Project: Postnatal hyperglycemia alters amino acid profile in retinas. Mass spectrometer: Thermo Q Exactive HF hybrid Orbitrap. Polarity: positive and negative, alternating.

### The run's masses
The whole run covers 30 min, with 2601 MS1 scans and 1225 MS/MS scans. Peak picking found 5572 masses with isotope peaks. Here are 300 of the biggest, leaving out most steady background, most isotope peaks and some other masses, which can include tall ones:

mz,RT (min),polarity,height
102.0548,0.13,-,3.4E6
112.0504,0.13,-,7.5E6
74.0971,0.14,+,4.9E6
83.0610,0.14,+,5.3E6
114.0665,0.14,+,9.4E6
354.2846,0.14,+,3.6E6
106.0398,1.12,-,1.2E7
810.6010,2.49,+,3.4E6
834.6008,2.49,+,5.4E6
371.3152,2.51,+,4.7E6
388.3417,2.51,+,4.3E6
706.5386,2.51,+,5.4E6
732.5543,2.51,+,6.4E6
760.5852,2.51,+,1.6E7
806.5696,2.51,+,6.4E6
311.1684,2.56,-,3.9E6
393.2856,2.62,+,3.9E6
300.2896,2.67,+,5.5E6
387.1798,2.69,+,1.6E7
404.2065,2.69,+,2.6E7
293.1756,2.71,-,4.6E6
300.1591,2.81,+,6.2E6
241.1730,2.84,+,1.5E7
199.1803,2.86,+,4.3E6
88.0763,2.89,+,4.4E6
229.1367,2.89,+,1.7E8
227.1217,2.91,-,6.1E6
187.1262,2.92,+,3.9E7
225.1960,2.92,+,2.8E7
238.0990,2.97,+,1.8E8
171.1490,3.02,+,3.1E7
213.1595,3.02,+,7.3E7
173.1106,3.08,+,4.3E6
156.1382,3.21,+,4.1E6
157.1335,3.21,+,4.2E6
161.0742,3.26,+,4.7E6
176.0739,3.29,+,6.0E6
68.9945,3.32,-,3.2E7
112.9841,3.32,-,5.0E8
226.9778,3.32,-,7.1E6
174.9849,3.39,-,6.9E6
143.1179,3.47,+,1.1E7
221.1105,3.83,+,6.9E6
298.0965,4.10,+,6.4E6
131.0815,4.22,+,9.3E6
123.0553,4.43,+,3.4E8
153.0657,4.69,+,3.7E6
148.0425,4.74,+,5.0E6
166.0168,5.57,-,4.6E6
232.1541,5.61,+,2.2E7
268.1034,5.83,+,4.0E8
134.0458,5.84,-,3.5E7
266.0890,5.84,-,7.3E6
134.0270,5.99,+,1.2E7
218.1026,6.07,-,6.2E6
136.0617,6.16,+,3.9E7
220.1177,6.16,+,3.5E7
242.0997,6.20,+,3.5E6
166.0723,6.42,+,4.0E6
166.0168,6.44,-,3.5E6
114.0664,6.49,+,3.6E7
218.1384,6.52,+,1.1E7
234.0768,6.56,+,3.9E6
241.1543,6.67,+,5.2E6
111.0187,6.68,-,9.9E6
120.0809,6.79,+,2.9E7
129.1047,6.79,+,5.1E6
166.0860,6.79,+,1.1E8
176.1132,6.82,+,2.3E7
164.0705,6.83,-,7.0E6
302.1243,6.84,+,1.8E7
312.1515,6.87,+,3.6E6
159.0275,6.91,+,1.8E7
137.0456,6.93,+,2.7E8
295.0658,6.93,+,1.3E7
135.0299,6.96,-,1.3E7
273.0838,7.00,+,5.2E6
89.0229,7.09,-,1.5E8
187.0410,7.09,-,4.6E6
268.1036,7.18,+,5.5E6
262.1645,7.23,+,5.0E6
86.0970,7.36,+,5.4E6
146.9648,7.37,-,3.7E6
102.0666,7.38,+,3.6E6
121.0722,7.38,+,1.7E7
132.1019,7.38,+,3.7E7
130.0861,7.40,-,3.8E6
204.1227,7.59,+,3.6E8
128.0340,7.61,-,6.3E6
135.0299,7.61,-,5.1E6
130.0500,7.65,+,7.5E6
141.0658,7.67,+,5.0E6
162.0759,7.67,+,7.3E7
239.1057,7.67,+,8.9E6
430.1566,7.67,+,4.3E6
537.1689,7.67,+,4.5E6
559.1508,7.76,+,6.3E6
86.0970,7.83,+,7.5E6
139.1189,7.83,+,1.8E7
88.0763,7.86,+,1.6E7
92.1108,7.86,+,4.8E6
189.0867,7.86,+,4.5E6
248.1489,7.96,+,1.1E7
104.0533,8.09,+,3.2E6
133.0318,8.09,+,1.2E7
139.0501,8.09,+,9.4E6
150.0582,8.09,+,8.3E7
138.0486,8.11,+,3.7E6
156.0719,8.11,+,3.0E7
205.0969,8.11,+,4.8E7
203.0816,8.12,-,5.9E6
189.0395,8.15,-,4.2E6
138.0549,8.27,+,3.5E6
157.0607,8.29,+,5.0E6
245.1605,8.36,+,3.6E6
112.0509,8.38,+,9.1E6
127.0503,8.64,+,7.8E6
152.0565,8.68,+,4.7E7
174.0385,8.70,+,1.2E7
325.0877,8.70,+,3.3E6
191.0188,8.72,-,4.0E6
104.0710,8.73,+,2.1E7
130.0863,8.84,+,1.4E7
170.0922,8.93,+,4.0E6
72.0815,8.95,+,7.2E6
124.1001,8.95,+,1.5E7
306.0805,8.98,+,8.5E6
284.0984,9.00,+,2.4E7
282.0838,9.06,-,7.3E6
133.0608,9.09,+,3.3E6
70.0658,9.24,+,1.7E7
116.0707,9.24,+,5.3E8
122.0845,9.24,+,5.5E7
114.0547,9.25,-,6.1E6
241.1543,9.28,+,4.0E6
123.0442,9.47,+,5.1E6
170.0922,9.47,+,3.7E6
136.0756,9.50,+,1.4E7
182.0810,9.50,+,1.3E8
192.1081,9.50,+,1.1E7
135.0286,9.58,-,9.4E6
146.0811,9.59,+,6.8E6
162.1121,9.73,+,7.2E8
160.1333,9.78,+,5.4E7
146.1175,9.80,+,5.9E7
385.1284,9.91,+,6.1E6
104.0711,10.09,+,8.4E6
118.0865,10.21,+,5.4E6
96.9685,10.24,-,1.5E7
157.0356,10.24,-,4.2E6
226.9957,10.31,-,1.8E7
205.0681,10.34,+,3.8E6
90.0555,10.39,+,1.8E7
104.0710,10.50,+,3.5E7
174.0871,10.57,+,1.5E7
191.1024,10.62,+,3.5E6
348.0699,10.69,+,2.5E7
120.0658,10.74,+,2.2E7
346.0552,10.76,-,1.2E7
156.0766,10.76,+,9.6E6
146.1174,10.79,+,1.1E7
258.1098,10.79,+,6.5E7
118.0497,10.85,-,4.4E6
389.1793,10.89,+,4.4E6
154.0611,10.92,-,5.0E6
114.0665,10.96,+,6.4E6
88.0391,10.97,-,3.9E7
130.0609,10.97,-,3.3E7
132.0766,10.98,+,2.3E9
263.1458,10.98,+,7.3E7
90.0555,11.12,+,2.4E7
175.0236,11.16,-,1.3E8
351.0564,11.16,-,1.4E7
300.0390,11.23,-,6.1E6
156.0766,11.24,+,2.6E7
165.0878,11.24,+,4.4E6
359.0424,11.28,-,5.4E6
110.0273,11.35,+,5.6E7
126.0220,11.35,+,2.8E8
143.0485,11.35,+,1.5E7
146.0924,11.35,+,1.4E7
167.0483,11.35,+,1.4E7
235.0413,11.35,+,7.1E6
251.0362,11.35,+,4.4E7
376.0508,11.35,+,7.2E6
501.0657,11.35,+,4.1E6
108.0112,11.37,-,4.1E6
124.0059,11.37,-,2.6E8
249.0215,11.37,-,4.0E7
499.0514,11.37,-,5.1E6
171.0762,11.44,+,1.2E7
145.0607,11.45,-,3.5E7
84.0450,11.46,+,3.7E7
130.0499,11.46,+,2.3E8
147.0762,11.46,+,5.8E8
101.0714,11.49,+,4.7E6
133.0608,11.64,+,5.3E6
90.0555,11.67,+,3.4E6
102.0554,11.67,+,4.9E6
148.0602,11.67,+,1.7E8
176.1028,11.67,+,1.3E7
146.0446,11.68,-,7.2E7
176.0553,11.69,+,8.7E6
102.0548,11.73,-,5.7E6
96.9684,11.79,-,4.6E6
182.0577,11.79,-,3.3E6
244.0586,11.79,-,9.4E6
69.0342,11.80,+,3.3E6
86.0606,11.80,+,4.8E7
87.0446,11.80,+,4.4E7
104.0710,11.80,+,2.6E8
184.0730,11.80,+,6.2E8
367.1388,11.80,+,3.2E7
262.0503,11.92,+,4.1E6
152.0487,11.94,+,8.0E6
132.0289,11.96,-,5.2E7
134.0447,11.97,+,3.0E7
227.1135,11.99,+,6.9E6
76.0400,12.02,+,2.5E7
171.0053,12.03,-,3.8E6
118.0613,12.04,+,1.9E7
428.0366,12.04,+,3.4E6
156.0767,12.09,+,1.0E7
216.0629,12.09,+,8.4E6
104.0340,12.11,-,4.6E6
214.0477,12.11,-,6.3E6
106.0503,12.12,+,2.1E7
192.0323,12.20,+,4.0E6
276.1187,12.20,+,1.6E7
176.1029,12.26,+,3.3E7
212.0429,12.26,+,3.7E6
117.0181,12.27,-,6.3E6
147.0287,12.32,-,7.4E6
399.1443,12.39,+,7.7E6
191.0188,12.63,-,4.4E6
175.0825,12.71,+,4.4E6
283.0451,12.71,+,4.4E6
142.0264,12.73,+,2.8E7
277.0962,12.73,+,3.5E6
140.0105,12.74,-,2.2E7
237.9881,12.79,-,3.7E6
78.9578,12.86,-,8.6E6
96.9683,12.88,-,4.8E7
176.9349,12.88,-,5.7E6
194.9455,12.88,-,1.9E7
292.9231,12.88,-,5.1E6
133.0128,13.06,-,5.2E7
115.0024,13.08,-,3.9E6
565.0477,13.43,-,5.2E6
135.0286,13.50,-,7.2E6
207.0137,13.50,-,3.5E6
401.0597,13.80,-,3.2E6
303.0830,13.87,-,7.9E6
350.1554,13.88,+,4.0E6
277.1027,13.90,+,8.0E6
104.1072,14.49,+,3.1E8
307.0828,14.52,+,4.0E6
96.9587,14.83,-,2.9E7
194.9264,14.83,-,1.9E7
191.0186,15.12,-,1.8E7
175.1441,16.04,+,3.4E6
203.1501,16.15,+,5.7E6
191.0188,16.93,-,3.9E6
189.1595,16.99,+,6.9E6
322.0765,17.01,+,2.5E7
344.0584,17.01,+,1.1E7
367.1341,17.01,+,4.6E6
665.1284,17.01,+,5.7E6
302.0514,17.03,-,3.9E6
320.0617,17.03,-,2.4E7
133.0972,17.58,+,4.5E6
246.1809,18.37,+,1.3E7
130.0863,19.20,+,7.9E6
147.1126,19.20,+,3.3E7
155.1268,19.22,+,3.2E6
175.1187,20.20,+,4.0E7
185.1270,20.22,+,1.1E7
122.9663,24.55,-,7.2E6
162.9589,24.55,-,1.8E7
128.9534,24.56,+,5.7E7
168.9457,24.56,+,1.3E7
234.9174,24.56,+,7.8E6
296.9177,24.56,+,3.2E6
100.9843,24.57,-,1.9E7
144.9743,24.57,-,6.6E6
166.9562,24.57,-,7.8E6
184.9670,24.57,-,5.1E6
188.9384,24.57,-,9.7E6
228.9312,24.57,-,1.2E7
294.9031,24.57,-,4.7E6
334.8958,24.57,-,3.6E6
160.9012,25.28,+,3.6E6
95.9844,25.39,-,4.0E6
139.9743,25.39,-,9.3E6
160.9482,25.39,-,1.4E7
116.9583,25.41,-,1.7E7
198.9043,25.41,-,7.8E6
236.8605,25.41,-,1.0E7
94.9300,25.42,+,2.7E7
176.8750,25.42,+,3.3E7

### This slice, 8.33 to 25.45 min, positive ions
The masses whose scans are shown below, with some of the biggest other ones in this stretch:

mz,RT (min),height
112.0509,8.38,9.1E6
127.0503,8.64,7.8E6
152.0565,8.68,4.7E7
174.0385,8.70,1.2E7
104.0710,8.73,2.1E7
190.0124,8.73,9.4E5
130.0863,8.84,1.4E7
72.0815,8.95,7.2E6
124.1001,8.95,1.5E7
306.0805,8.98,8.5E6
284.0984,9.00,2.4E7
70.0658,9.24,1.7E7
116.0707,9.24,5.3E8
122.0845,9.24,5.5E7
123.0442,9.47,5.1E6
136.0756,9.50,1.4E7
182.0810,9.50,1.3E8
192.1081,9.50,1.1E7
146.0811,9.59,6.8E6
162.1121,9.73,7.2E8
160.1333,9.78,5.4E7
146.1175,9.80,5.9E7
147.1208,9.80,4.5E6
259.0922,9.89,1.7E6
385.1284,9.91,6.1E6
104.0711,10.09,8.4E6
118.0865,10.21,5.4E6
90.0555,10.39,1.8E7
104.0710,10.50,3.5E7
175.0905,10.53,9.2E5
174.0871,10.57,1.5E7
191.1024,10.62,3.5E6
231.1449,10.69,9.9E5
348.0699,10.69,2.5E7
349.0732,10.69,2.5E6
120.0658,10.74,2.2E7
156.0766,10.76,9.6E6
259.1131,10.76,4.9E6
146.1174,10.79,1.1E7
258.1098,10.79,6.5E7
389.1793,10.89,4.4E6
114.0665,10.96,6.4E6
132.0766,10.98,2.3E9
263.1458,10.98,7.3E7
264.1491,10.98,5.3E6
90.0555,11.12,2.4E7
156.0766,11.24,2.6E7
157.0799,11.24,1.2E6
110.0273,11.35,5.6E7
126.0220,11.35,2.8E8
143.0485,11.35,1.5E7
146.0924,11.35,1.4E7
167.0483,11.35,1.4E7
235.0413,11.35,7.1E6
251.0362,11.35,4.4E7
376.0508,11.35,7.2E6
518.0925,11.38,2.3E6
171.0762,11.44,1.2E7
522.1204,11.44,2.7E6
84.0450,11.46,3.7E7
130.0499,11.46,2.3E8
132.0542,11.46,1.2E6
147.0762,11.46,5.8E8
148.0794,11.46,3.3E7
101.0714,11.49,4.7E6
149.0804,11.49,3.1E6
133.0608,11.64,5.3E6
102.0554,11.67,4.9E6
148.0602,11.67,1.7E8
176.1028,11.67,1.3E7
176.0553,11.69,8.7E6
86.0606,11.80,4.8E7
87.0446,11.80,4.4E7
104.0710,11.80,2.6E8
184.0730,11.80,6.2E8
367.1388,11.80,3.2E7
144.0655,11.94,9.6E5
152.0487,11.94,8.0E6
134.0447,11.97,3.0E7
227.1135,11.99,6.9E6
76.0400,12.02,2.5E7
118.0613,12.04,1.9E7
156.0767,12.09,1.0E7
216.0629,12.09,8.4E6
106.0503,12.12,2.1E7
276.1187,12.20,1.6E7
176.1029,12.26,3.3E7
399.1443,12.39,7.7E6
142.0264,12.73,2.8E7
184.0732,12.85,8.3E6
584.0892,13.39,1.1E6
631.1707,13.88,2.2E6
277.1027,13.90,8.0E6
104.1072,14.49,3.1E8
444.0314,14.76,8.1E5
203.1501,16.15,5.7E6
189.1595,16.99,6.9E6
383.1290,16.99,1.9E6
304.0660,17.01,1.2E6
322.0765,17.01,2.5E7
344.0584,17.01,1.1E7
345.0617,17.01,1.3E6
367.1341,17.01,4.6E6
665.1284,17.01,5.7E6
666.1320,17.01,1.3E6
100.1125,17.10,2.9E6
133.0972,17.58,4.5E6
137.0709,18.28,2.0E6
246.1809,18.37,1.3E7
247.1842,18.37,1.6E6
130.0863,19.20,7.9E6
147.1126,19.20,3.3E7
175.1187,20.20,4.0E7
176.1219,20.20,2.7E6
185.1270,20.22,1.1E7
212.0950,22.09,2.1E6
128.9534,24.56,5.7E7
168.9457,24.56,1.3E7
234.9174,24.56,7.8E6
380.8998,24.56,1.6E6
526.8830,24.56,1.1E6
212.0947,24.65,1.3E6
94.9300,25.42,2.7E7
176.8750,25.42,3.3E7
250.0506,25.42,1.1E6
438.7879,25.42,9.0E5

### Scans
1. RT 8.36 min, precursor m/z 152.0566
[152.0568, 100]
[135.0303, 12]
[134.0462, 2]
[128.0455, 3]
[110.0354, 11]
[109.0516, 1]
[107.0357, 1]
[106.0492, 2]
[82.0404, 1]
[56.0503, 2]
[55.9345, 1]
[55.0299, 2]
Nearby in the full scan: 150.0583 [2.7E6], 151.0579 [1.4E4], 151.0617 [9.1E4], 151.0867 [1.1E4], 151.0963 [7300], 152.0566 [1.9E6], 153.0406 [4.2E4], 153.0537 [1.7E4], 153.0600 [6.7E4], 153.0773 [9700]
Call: Putatively guanine (C5H5N5O, [M+H]+): Nc1nc(=O)c2[nH]cnc2[nH]1 Regioisomers cannot be ruled out by MS2.
Assigned peaks:
152.0568 C5H6N5O+ precursor
135.0303 C5H3N4O+ (loss of NH3)
134.0462 C5H4N5+ (loss of H2O)
110.0354 C4H4N3O+ (loss of CH2N2)
109.0516 C4H5N4+ (loss of HNCO)

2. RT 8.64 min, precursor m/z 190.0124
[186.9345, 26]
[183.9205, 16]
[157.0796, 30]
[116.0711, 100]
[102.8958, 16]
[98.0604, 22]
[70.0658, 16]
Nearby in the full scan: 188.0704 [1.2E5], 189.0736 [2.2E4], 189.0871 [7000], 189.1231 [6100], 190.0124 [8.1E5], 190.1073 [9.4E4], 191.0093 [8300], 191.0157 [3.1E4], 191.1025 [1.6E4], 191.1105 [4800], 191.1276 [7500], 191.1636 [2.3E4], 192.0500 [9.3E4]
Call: This mass peaks at the same time as that of scan 1, and the two masses fit one molecule, C5H5N5O, as [M+H]+ there and [M+K]+ here. Without that clue: No confident formula. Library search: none.

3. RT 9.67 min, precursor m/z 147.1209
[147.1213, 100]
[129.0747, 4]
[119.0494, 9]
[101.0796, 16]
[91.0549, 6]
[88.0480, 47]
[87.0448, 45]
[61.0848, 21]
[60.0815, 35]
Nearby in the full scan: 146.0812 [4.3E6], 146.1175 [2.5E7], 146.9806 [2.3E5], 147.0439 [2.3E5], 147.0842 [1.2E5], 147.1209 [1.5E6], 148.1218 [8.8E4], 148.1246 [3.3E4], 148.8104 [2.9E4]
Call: Ion formula C7H16NO2+; adduct and structure open. The selected precursor is its M+1 isotope peak.

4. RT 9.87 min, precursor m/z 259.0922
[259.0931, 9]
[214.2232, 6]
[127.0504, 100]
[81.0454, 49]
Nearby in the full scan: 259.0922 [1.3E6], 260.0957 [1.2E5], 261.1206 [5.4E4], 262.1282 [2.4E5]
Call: [M+H]+ of C10H14N2O6; a weak lead is Imidazoleacetic acid riboside, O=C(O)Cc1cn(C2OC(CO)C(O)C2O)cn1 or something close to it. Confidence 0.51.
Assigned peaks:
259.0931 C10H15N2O6+ precursor
127.0504 C5H7N2O2+
81.0454 C4H5N2+
Structure candidates for C10H14N2O6 [M+H]+, most likely first:
0.41 Imidazoleacetic acid riboside, O=C(O)Cc1cn(C2OC(CO)C(O)C2O)cn1
0.59 none of these

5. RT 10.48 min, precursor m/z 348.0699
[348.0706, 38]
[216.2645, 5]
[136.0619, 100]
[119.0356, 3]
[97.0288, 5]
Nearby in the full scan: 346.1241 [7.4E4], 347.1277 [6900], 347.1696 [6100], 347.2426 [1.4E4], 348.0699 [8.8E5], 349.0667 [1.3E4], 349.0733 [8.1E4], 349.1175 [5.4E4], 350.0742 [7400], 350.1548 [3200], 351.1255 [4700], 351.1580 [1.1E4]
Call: [M+H]+ of C10H14N5O7P, probably adenosine 5'-monophosphate, Nc1ncnc2c1ncn2C1OC(COP(=O)(O)O)C(O)C1O. Confidence 0.77.
Assigned peaks:
348.0706 C10H15N5O7P+ precursor
136.0619 C5H6N5+ protonated adenine
97.0288 C5H5O2+
Structure candidates for C10H14N5O7P [M+H]+, most likely first:
0.77 adenosine 5'-monophosphate, Nc1ncnc2c1ncn2C1OC(COP(=O)(O)O)C(O)C1O
0.04 2'-Adenylic acid, Nc1ncnc2c1ncn2C1OC(CO)C(O)C1OP(=O)(O)O
0.03 3'-AMP, Nc1ncnc2c1ncn2C1OC(CO)C(OP(=O)(O)O)C1O
0.16 none of these

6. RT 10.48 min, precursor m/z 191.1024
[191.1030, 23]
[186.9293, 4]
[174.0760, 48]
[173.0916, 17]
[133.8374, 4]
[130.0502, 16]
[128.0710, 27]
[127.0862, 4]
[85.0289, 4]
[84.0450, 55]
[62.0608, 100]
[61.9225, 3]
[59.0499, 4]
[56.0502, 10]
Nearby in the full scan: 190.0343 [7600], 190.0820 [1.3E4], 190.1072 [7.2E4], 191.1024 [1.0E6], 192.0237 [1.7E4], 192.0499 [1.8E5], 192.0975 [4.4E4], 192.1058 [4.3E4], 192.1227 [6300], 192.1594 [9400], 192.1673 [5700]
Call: [M+H]+ of C7H14N2O4; best candidate, uncertain: n5-(2-hydroxyethyl)-l-glutamine, NC(CCC(=O)NCCO)C(=O)O. Confidence 0.64. Class: Carboxylic acids and derivatives.
Assigned peaks:
191.1030 C7H15N2O4+ precursor
174.0760 C7H12NO4+ (loss of NH3)
173.0916 C7H13N2O3+ (loss of H2O)
130.0502 C5H8NO3+ (loss of C2H7NO)
128.0710 C6H10NO2+ (loss of CH5NO2)
84.0450 C4H6NO+
62.0608 C2H8NO+
59.0499 C3H7O+
56.0502 C3H6N+
Structure candidates for C7H14N2O4 [M+H]+, most likely first:
0.64 n5-(2-hydroxyethyl)-l-glutamine, NC(CCC(=O)NCCO)C(=O)O
0.12 2-amino-5-(2-aminoethoxy)-5-oxopentanoic acid, NCCOC(=O)CCC(N)C(=O)O
0.24 none of these

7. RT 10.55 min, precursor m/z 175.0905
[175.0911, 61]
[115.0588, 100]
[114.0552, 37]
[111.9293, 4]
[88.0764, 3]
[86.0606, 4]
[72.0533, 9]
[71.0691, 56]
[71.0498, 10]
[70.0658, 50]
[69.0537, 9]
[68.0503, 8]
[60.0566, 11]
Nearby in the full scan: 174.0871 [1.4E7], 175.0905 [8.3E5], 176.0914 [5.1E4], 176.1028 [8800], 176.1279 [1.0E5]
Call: Ion formula C6H12N3O3+; adduct and structure open. The selected precursor is its M+1 isotope peak.

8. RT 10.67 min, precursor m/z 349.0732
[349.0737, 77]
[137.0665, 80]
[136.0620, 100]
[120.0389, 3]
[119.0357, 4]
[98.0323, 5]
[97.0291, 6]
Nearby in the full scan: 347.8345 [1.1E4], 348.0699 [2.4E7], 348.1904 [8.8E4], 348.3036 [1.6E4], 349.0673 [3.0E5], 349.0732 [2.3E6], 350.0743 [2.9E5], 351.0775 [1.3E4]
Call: [M+H]+ of C10H14N5O7P, probably adenosine 5'-monophosphate, Nc1ncnc2c1ncn2C1OC(COP(=O)(O)O)C(O)C1O. Confidence 0.72. Class: Purine nucleotides. The selected precursor is its M+1 isotope peak.

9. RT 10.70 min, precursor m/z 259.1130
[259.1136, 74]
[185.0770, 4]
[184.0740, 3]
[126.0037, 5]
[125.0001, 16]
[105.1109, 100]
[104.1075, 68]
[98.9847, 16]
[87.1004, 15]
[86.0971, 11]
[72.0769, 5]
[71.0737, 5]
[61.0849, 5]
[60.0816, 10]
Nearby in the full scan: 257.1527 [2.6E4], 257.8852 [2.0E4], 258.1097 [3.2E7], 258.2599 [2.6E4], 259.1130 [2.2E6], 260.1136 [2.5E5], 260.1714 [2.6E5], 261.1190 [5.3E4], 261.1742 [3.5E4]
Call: Ion formula C8H21NO6P+; adduct and structure open. The selected precursor is its M+1 isotope peak. Confidence 0.98.

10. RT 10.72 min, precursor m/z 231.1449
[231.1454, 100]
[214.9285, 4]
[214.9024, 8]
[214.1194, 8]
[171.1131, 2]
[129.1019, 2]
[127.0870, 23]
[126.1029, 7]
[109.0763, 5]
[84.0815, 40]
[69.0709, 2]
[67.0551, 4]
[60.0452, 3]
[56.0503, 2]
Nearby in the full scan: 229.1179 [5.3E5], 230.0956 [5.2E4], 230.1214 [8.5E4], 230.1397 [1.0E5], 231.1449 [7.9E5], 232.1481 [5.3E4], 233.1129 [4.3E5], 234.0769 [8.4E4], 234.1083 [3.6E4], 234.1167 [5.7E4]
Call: [M+H]+ of C9H18N4O3; best candidate, uncertain: 2-acetamido-6-(diaminomethylideneamino)hexanoic acid, CC(=O)NC(CCCCN=C(N)N)C(=O)O. Confidence 0.51.
Assigned peaks:
231.1454 C9H19N4O3+ precursor
214.1194 C9H16N3O3+ (loss of NH3)
171.1131 C8H15N2O2+ (loss of CH4N2O)
129.1019 C6H13N2O+
127.0870 C6H11N2O+
126.1029 C6H12N3+
109.0763 C6H9N2+
84.0815 C5H10N+
69.0709 C5H9+
67.0551 C5H7+
60.0452 C2H6NO+
56.0503 C3H6N+
Structure candidates for C9H18N4O3 [M+H]+, most likely first:
0.51 2-acetamido-6-(diaminomethylideneamino)hexanoic acid, CC(=O)NC(CCCCN=C(N)N)C(=O)O
0.49 none of these

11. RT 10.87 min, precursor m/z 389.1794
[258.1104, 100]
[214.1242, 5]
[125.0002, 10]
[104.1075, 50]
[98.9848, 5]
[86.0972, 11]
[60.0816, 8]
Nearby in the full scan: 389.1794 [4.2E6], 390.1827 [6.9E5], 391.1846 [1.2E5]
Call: Fragments with one fitting formula: 104.1075 C5H14NO+, 86.0972 C5H12N+. No confident formula. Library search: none.

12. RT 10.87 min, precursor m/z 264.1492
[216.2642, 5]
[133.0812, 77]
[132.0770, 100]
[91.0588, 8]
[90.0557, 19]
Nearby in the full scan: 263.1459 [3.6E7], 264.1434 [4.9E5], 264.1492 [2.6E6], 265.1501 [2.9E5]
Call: Ion formula C8H19N6O4+; adduct and structure open. The selected precursor is its M+1 isotope peak. Confidence 0.93.

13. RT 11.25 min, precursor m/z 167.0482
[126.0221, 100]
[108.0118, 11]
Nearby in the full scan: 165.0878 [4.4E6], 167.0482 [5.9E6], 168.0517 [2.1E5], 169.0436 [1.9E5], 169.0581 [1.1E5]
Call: Ion formula C4H11N2O3S+; adduct and structure open. Confidence 0.99.
Assigned peaks:
126.0221 C2H8NO3S+ (loss of C2H3N)
108.0118 C2H6NO2S+ (loss of C2H5NO)

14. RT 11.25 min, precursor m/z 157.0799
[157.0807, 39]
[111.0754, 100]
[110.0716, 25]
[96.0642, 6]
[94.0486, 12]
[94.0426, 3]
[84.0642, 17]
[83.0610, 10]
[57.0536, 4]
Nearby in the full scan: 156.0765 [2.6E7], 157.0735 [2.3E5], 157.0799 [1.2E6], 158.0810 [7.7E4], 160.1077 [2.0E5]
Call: Precursor loses CH2O2 to 111.0754. Fragments with one fitting formula: 83.0610 C4H7N2+. No confident formula. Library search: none.

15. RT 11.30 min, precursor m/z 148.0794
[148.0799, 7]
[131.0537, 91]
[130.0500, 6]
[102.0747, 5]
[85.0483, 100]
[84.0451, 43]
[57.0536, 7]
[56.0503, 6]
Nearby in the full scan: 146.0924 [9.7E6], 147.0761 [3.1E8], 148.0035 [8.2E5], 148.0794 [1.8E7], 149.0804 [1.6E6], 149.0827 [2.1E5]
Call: Ion formula C5H11N2O3+; adduct and structure open. The selected precursor is its M+1 isotope peak.

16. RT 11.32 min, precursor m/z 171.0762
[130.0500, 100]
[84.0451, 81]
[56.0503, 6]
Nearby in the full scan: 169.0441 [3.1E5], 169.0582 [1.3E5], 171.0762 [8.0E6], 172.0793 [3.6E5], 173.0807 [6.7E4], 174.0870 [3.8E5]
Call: Ion formula C7H11N2O3+; adduct and structure open. Confidence 1.00.
Assigned peaks:
130.0500 C5H8NO3+ (loss of C2H3N)
84.0451 C4H6NO+ (loss of C3H5NO2)
56.0503 C3H6N+

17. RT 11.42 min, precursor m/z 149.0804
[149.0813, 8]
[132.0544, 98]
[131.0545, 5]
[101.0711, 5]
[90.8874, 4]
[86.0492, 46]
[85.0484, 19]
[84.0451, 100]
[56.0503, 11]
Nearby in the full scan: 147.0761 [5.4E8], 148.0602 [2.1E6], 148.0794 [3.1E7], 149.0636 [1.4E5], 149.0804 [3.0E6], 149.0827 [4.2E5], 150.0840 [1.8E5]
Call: Precursor loses NH3 to 132.0544. Fragments with one fitting formula: 84.0451 C4H6NO+. No confident formula. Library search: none.

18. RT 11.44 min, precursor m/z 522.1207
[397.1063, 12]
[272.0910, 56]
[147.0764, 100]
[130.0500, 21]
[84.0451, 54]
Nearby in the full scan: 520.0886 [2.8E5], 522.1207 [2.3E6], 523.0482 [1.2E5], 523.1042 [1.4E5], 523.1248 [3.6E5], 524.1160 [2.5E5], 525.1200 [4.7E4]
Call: Candidate ion formulas, none certain: C19H28N3O10S2+, score 0.69. Top candidate: [M+H]+ of C19H27N3O10S2. If C19H28N3O10S2+: assigned product ions: 397.1063 C17H21N2O7S+, 272.0910 C7H18N3O6S+, 147.0764 C5H11N2O3+, 130.0500 C5H8NO3+, 84.0451 C4H6NO+. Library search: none.

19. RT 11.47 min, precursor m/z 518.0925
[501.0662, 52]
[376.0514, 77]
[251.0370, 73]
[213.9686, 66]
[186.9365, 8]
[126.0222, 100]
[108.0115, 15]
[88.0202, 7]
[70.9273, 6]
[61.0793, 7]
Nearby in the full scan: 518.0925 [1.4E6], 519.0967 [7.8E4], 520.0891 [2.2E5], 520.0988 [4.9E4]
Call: Precursor loses NH3 to 501.0662. Candidate ion formulas, none certain: C15H24N3O15S+, score 0.09. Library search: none.

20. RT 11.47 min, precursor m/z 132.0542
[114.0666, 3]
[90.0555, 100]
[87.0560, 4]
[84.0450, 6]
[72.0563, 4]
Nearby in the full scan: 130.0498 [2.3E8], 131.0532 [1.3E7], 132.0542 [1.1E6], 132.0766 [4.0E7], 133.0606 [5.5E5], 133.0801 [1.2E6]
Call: Fragments with one fitting formula: 90.0555 C3H8NO2+, 84.0450 C4H6NO+. No confident formula. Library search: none. The spectrum may be mixed.

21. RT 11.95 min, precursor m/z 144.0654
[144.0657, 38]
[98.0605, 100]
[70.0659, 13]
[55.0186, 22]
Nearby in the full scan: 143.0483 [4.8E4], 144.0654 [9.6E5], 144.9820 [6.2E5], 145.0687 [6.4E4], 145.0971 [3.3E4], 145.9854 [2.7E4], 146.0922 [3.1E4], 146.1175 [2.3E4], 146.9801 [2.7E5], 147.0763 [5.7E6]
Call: Ion formula C6H10NO3+; adduct and structure open. Confidence 1.00.
Assigned peaks:
144.0657 C6H10NO3+ precursor
98.0605 C5H8NO+ (loss of CH2O2)
70.0659 C4H8N+ (loss of C2H2O3)
55.0186 C3H3O+ (loss of C3H7NO2)
Structure candidates for C6H9NO3 [M+H]+, most likely first:
0.22 O=C1CCCC(C(=O)O)N1
0.06 [(2R)-1-methyl-5-oxopyrrolidin-2-yl] formate, CN1C(=O)CCC1OC=O
0.72 none of these

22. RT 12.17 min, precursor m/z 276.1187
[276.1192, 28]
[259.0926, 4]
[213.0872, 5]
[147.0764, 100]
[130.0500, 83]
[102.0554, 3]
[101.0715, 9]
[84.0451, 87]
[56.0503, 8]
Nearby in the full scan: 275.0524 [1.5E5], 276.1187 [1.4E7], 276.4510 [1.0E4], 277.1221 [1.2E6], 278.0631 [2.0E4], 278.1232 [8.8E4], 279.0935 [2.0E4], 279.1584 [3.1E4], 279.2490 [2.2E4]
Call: Ion formula C10H18N3O6+; adduct and structure open. Confidence 1.00.
Assigned peaks:
276.1192 C10H18N3O6+ precursor
259.0926 C10H15N2O6+ (loss of NH3)
213.0872 C9H13N2O4+ (loss of CH5NO2)
147.0764 C5H11N2O3+
130.0500 C5H8NO3+
101.0715 C4H9N2O+
84.0451 C4H6NO+
56.0503 C3H6N+

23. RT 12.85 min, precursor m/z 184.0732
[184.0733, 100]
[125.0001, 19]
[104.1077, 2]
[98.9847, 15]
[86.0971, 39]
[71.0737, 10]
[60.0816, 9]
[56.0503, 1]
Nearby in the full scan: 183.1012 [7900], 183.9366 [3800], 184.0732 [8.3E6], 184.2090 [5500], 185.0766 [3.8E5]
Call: Ion formula C5H15NO4P+; adduct and structure open. Confidence 1.00.
Assigned peaks:
184.0733 C5H15NO4P+ precursor
125.0001 C2H6O4P+ (loss of C3H9N)
104.1077 C5H14NO+ (loss of HPO3)
98.9847 H4O4P+ (loss of C5H11N)
86.0971 C5H12N+ (loss of H3PO4)
60.0816 C3H10N+

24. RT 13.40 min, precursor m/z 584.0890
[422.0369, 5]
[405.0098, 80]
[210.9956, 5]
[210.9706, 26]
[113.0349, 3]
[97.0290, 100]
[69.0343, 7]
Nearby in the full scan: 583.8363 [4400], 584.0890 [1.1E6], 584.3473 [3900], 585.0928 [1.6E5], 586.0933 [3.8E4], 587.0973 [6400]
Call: [M+NH4]+ of C15H24N2O17P2; a weak lead is Uridine diphosphate glucose, O=c1nc(O)ccn1C1OC(COP(=O)(O)OP(=O)(O)OC2OC(CO)C(O)C(O)C2O)C(O)C1O or something close to it. Confidence 0.57.
Assigned peaks:
422.0369 C9H18N3O12P2+
405.0098 C9H15N2O12P2+
210.9706 C8H5O3P2+
97.0290 C5H5O2+
69.0343 C4H5O+

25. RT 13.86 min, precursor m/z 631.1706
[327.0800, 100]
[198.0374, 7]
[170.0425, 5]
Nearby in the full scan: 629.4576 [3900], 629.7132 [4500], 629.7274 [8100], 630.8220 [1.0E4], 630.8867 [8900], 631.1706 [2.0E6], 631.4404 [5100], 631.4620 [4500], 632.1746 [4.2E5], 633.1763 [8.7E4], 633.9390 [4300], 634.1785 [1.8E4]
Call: Ion formula C22H32N4NaO16+; adduct and structure open. Confidence 0.98.
Assigned peaks:
198.0374 C6H9NNaO5+
170.0425 C5H9NNaO4+

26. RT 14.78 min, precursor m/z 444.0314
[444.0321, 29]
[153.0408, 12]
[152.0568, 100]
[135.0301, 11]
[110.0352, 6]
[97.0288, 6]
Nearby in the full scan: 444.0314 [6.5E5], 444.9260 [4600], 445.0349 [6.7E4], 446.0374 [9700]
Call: C10H15N5O11P2, seen as [M+H]+. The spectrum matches Guanosine diphosphate, Nc1nc2c(ncn2C2OC(COP(=O)(O)OP(=O)(O)O)C(O)C2O)c(=O)[nH]1 (MSI level 2). No standard was run, so an isomer is possible.
Assigned peaks:
444.0321 C10H16N5O11P2+ precursor
153.0408 C5H5N4O2+
152.0568 C5H6N5O+ protonated guanine
110.0352 C4H4N3O+
97.0288 C5H5O2+

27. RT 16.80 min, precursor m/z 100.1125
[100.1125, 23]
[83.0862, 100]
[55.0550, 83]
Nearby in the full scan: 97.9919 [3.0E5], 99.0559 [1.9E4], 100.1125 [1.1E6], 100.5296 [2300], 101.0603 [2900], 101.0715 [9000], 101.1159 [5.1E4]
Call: Ion formula C6H14N+; adduct and structure open. Confidence 1.00.
Assigned peaks:
100.1125 C6H14N+ precursor
83.0862 C6H11+ (loss of NH3)
55.0550 C4H7+ (loss of C2H7N)

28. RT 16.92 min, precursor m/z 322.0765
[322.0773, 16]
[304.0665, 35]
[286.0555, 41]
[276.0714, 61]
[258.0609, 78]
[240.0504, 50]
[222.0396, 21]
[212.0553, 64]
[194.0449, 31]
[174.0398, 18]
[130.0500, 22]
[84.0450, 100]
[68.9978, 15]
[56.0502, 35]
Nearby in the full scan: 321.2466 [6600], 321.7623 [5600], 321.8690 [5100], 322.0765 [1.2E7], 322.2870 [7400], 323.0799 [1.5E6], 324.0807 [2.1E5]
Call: Ion formula C11H16NO10+; adduct and structure open. Confidence 1.00.
Assigned peaks:
322.0773 C11H16NO10+ precursor
304.0665 C11H14NO9+ (loss of H2O)
286.0555 C11H12NO8+ (loss of 2 H2O)
276.0714 C10H14NO8+ (loss of CH2O2)
258.0609 C10H12NO7+ (loss of CH2O2 + H2O)
240.0504 C10H10NO6+
222.0396 C10H8NO5+
212.0553 C9H10NO5+
194.0449 C9H8NO4+
174.0398 C6H8NO5+
130.0500 C5H8NO3+
84.0450 C4H6NO+
68.9978 C3HO2+
56.0502 C3H6N+

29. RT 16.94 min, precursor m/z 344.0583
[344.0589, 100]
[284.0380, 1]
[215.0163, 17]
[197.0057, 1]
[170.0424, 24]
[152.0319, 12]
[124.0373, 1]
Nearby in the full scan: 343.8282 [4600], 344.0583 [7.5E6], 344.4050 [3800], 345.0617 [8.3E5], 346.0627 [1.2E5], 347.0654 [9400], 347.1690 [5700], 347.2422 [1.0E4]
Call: Comes out with scan 28, and the two masses fit one molecule, C11H15NO10, as [M+H]+ there and [M+Na]+ here. That would make the ion C11H15NNaO10+.
Assigned peaks:
344.0589 C11H15NNaO10+ precursor
284.0380 C9H11NNaO8+ (loss of C2H4O2)
215.0163 C6H8NaO7+
197.0057 C6H6NaO6+
170.0424 C5H9NNaO4+
152.0319 C5H7NNaO3+
124.0373 C4H7NNaO2+

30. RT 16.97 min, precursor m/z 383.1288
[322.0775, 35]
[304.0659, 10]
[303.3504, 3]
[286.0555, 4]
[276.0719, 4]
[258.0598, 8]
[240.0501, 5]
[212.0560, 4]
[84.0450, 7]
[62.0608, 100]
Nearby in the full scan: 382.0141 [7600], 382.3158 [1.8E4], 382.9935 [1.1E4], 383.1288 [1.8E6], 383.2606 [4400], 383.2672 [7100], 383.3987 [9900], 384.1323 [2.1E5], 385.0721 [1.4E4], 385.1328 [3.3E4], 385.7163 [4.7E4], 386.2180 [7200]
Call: Fragments with one fitting formula: 84.0450 C4H6NO+, 62.0608 C2H8NO+. No confident formula. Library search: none.

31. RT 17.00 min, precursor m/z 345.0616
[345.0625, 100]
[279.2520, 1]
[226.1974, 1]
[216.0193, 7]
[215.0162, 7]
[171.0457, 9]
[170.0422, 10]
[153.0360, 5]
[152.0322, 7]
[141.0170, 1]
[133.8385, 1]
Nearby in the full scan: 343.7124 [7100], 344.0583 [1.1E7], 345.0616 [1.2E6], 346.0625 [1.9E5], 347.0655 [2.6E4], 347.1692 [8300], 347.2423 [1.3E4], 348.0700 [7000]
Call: C11H15NNaO10+; most likely C11H15NO10 as [M+Na]+. No structure assigned. The selected precursor is its M+1 isotope peak. Confidence 0.91.

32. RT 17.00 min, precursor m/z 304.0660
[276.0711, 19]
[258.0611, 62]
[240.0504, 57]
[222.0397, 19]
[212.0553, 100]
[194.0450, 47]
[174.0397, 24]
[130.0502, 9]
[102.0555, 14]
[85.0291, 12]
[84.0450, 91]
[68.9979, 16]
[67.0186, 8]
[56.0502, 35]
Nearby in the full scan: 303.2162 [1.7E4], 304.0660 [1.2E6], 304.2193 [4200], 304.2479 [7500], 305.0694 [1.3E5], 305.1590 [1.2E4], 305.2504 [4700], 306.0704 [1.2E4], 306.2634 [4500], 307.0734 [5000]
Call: Appears at about the same time as scan 28, and together they fit one molecule, C11H15NO10, as [M+H]+ there and [M+H-H2O]+ here. So this ion is probably C11H14NO9+.
Assigned peaks:
276.0711 C10H14NO8+ (loss of CO)
258.0611 C10H12NO7+ (loss of CH2O2)
240.0504 C10H10NO6+ (loss of CH2O2 + H2O)
222.0397 C10H8NO5+
212.0553 C9H10NO5+ (loss of C2H4O4)
194.0450 C9H8NO4+
174.0397 C6H8NO5+
130.0502 C5H8NO3+
102.0555 C4H8NO2+
85.0291 C4H5O2+
84.0450 C4H6NO+
68.9979 C3HO2+
67.0186 C4H3O+
56.0502 C3H6N+

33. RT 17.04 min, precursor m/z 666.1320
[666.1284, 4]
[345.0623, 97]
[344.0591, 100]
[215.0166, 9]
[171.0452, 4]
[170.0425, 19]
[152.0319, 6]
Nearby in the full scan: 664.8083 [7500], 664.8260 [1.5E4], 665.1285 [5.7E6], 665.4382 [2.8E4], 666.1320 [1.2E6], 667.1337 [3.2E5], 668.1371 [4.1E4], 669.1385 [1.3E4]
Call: Best ion formula, uncertain: C22H30N2NaO20+. The selected precursor is its M+1 isotope peak. Confidence 0.71.

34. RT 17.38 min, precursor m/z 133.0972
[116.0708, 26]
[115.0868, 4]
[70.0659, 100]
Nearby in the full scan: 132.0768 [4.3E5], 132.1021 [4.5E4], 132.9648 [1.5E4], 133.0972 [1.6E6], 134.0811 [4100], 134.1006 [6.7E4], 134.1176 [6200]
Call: [M+H]+ of C5H12N2O2, probably Ornithine, NCCCC(N)C(=O)O. Confidence 0.83. Class: Carboxylic acids and derivatives.
Assigned peaks:
116.0708 C5H10NO2+ (loss of NH3)
70.0659 C4H8N+ (loss of CH5NO2)
Structure candidates for C5H12N2O2 [M+H]+, most likely first:
0.83 Ornithine, NCCCC(N)C(=O)O
0.17 none of these

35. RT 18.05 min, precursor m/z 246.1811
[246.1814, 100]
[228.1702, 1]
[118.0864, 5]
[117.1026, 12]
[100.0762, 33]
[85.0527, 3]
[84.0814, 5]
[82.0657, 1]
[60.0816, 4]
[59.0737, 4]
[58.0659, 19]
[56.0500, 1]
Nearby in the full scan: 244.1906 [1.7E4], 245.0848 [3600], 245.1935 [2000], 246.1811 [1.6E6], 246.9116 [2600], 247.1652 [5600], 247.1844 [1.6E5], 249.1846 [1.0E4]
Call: Ion formula C11H24N3O3+; adduct and structure open. Confidence 1.00. Class: Carboxylic acids and derivatives.
Assigned peaks:
246.1814 C11H24N3O3+ precursor
228.1702 C11H22N3O2+ (loss of H2O)
118.0864 C5H12NO2+
117.1026 C5H13N2O+
100.0762 C5H10NO+
84.0814 C5H10N+
82.0657 C5H8N+
60.0816 C3H10N+
58.0659 C3H8N+
Structure candidates for C11H24N3O3 [M]+, most likely first:
0.22 C[N+](C)(C)CC(=O)NCCCCC(N)C(=O)O
0.12 C[N+](C)(C)CC(=O)NC(CCCCN)C(=O)O (in silico)
0.66 none of these

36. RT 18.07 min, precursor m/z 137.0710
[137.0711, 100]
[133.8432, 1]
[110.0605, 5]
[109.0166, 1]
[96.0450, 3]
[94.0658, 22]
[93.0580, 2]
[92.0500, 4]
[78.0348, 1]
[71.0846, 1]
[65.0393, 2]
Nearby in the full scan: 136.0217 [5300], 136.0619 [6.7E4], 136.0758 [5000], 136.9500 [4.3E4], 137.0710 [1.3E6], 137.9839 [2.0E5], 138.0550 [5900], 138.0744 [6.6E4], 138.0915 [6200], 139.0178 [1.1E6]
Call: [M]+, C7H9N2O, C[n+]1cccc(C(N)=O)c1, 1-Methylnicotinamide [level 2].
Assigned peaks:
137.0711 C7H9N2O+ precursor
110.0605 C6H8NO+ (loss of HCN)
96.0450 C5H6NO+ (loss of C2H3N)
94.0658 C6H8N+ (loss of HNCO)
92.0500 C6H6N+ (loss of CH3NO)
78.0348 C5H4N+ (loss of C2H5NO)
65.0393 C5H5+ (loss of C2H4N2O)

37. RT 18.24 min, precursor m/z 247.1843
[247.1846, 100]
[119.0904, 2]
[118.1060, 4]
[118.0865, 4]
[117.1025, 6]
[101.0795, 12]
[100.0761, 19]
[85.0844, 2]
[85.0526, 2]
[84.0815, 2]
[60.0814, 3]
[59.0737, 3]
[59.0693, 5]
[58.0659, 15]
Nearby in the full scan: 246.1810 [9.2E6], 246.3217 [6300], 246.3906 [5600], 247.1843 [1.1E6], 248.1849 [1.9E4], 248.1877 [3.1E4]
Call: Ion formula C11H24N3O3+; adduct and structure open. The selected precursor is its M+1 isotope peak. Confidence 0.95.

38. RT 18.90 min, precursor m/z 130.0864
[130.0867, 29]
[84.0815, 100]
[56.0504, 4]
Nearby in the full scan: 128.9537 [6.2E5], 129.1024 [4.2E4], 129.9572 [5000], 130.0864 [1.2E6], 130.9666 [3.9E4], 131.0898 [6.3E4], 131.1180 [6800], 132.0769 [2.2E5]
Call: Ion formula C6H12NO2+; adduct and structure open. Confidence 1.00.
Assigned peaks:
130.0867 C6H12NO2+ precursor
84.0815 C5H10N+ (loss of CH2O2)

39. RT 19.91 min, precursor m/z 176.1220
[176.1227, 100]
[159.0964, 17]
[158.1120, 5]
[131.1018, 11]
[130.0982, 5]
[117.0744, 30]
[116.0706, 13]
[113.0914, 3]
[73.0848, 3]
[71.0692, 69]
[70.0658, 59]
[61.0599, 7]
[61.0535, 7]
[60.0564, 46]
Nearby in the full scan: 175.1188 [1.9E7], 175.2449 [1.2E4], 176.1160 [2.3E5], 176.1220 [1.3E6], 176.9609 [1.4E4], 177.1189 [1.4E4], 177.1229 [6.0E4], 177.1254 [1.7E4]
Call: Precursor loses NH3 to 159.0964, CH3NO to 131.1018. Fragments with one fitting formula: 70.0658 C4H8N+. No confident formula. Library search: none.

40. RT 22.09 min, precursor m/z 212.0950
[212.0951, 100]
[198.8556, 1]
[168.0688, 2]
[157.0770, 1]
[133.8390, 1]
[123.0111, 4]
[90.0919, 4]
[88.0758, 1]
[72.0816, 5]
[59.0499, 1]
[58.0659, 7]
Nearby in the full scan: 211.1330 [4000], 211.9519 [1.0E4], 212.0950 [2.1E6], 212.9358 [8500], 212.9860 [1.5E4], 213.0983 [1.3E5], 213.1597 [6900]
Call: Ion formula C7H18NO4S+; adduct and structure open. Confidence 1.00. Class: Organic sulfonic acids and derivatives.
Assigned peaks:
212.0951 C7H18NO4S+ precursor
168.0688 C5H14NO3S+ (loss of C2H4O)
123.0111 C3H7O3S+ (loss of C4H11NO)
90.0919 C4H12NO+
88.0758 C4H10NO+
72.0816 C4H10N+
59.0499 C3H7O+
58.0659 C3H8N+

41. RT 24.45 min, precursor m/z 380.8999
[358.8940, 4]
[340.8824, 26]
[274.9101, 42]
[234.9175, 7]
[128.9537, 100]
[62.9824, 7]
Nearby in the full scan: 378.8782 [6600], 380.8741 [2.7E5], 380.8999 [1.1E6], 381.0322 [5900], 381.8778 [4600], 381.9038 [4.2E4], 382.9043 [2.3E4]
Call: Likely inorganic or metal-containing ion. Confidence 0.80.

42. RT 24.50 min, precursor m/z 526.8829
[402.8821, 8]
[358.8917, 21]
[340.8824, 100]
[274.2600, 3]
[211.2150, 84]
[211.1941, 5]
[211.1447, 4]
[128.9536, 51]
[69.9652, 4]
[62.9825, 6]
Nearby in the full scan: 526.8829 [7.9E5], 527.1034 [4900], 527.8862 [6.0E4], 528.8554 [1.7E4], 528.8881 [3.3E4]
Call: Likely inorganic or metal-containing ion. Confidence 0.65.

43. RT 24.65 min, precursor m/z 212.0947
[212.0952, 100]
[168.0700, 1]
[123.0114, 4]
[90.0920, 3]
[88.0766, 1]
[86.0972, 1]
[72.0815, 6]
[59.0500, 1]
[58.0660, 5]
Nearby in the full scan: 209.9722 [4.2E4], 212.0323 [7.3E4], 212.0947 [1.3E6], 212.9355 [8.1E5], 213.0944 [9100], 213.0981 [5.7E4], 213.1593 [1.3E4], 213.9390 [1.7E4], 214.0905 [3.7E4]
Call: Ion formula C7H18NO4S+; adduct and structure open. Confidence 1.00.
Assigned peaks:
212.0952 C7H18NO4S+ precursor
168.0700 C5H14NO3S+ (loss of C2H4O)
123.0114 C3H7O3S+ (loss of C4H11NO)
90.0920 C4H12NO+
88.0766 C4H10NO+
86.0972 C5H12N+
72.0815 C4H10N+
59.0500 C3H7O+
58.0660 C3H8N+

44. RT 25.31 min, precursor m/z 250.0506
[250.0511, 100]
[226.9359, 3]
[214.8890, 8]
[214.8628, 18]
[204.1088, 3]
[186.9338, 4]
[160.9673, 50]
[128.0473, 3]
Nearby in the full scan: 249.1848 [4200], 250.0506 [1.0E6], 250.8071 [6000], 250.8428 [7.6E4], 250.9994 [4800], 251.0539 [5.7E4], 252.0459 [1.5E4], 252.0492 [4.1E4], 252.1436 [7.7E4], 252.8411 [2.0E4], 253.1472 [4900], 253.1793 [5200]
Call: Likely inorganic or metal-containing ion. Confidence 0.65.

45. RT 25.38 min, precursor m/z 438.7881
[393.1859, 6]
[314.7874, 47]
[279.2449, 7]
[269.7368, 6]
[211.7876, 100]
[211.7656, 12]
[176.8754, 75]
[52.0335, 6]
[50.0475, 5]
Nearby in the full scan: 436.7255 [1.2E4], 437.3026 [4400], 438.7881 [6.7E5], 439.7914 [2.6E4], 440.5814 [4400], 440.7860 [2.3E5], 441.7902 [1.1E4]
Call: Likely inorganic or metal-containing ion. This scan alone may not settle the call. Confidence 0.78.

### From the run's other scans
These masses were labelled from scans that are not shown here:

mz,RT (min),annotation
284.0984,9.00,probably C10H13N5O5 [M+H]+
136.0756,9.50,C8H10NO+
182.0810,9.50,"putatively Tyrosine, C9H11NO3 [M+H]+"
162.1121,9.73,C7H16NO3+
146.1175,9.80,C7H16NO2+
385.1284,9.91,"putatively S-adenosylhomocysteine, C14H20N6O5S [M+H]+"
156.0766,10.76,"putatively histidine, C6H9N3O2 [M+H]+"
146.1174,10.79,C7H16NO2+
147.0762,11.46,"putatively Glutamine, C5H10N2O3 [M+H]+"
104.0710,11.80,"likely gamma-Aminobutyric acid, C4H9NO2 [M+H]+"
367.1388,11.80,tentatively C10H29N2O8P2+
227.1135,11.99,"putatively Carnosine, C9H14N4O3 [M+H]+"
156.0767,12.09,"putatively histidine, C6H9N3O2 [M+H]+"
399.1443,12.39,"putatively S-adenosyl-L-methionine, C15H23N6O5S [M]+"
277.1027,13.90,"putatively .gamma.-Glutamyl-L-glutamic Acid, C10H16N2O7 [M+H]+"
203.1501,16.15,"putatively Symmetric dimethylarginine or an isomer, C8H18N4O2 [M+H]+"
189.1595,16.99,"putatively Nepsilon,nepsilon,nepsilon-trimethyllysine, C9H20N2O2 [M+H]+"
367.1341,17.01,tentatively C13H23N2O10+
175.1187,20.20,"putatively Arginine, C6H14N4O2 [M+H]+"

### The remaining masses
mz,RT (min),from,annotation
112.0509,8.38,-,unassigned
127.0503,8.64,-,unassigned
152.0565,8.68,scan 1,"putatively guanine, C5H5N5O [M+H]+"
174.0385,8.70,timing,probably [M+Na]+ of the molecule that gives 152.0565 (putatively guanine)
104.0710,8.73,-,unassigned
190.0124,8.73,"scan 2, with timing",probably [M+K]+ of the molecule that gives 152.0565 (putatively guanine)
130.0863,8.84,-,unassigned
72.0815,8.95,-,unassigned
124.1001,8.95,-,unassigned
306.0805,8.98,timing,probably [M+Na]+ of the molecule that gives 284.0984 (C10H13N5O5)
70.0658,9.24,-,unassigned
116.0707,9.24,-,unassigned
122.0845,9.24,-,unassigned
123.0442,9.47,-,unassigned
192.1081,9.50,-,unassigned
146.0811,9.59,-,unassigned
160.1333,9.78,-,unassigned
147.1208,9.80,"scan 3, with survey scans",probably an isotope peak of 146.1175
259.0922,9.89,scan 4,"tentatively Imidazoleacetic acid riboside or an isomer, C10H14N2O6 [M+H]+"
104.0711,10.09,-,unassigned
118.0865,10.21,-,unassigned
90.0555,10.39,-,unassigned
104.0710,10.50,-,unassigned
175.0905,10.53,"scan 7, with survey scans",probably an isotope peak of 174.0871
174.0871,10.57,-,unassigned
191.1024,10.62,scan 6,"tentatively n5-(2-hydroxyethyl)-l-glutamine, C7H14N2O4 [M+H]+"
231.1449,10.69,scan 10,"tentatively 2-acetamido-6-(diaminomethylideneamino)hexanoic acid, C9H18N4O3 [M+H]+"
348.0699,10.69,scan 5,"likely adenosine 5'-monophosphate, C10H14N5O7P [M+H]+"
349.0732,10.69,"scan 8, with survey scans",probably an isotope peak of 348.0699
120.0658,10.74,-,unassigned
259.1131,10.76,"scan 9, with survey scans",probably an isotope peak of 258.1098
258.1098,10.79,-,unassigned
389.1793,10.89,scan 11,unassigned
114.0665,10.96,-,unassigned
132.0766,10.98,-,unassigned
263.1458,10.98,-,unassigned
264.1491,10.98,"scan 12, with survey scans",probably an isotope peak of 263.1458
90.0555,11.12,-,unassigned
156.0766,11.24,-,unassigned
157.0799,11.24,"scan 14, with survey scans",probably an isotope peak of 156.0766
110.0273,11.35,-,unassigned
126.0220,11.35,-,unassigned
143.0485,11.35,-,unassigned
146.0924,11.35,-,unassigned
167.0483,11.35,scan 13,C4H11N2O3S+
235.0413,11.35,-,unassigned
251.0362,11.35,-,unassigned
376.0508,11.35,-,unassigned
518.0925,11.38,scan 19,unassigned
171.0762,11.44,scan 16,C7H11N2O3+
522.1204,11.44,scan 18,unassigned
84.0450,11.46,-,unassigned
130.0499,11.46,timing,probably [M+H-NH3]+ of the molecule that gives 147.0762 (putatively Glutamine)
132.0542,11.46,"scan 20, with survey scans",probably an isotope peak of 130.0499
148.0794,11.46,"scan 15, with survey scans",probably an isotope peak of 147.0762
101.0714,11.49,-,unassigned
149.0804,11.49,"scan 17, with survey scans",probably an isotope peak of 147.0762
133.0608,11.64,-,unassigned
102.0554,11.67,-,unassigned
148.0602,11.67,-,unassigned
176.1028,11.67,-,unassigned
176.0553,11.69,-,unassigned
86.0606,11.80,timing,probably [M+H-H2O]+ of the molecule that gives 104.0710 (likely gamma-Aminobutyric acid)
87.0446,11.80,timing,probably [M+H-NH3]+ of the molecule that gives 104.0710 (likely gamma-Aminobutyric acid)
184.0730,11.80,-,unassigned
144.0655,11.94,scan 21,C6H10NO3+
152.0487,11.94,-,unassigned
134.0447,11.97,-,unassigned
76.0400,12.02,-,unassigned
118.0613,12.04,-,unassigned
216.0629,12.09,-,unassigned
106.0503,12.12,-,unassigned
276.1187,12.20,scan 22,C10H18N3O6+
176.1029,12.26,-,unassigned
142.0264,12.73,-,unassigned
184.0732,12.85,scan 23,C5H15NO4P+
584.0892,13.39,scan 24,"tentatively Uridine diphosphate glucose or an isomer, C15H24N2O17P2 [M+NH4]+"
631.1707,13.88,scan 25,C22H32N4NaO16+
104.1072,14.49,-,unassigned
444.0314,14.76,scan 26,"putatively Guanosine diphosphate, C10H15N5O11P2 [M+H]+"
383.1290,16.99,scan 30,unassigned
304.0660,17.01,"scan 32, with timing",probably [M+H-H2O]+ of the molecule that gives 322.0765 (C11H15NO10)
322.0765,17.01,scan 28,"C11H16NO10+, which with 344.0584, 304.0660 and 665.1284 fits [M+H]+ of C11H15NO10"
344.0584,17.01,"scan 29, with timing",probably [M+Na]+ of the molecule that gives 322.0765 (C11H15NO10)
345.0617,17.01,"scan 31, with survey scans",probably an isotope peak of 344.0584
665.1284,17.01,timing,probably [2M+Na]+ of the molecule that gives 322.0765 (C11H15NO10)
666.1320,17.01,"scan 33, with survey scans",probably an isotope peak of 665.1284
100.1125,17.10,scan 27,C6H14N+
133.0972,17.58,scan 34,"likely Ornithine, C5H12N2O2 [M+H]+"
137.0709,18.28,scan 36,"putatively 1-Methylnicotinamide, C7H9N2O [M]+"
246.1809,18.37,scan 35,C11H24N3O3+
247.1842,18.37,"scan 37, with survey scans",probably an isotope peak of 246.1809
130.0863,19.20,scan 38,C6H12NO2+
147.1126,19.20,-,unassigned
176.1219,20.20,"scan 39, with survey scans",probably an isotope peak of 175.1187
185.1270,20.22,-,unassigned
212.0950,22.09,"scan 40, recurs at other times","C7H18NO4S+ (perhaps background, or a peak's tail)"
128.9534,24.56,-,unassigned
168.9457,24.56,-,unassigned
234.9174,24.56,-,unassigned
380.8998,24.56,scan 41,probably an inorganic or metal-containing ion
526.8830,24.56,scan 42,probably an inorganic or metal-containing ion
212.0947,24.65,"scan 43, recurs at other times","C7H18NO4S+ (perhaps background, or a peak's tail)"
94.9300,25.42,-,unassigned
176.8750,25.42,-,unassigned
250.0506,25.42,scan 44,probably an inorganic or metal-containing ion
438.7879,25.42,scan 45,probably an inorganic or metal-containing ion

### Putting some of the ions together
- At 8.68 min, 3 masses probably come from one molecule, putatively guanine (C5H5N5O): 152.0565 [M+H]+, 174.0385 [M+Na]+ and 190.0124 [M+K]+.
- At 9.00 min, 2 masses probably come from one molecule, C10H13N5O5: 284.0984 [M+H]+ and 306.0805 [M+Na]+.
- At 11.46 min, 2 masses probably come from one molecule, putatively Glutamine (C5H10N2O3): 147.0762 [M+H]+ and 130.0499 [M+H-NH3]+.
- At 11.80 min, 3 masses probably come from one molecule, likely gamma-Aminobutyric acid (C4H9NO2): 104.0710 [M+H]+, 86.0606 [M+H-H2O]+ and 87.0446 [M+H-NH3]+.
- At 17.01 min, 4 masses probably come from one molecule, C11H15NO10: 322.0765 [M+H]+, 344.0584 [M+Na]+, 304.0660 [M+H-H2O]+ and 665.1284 [2M+Na]+.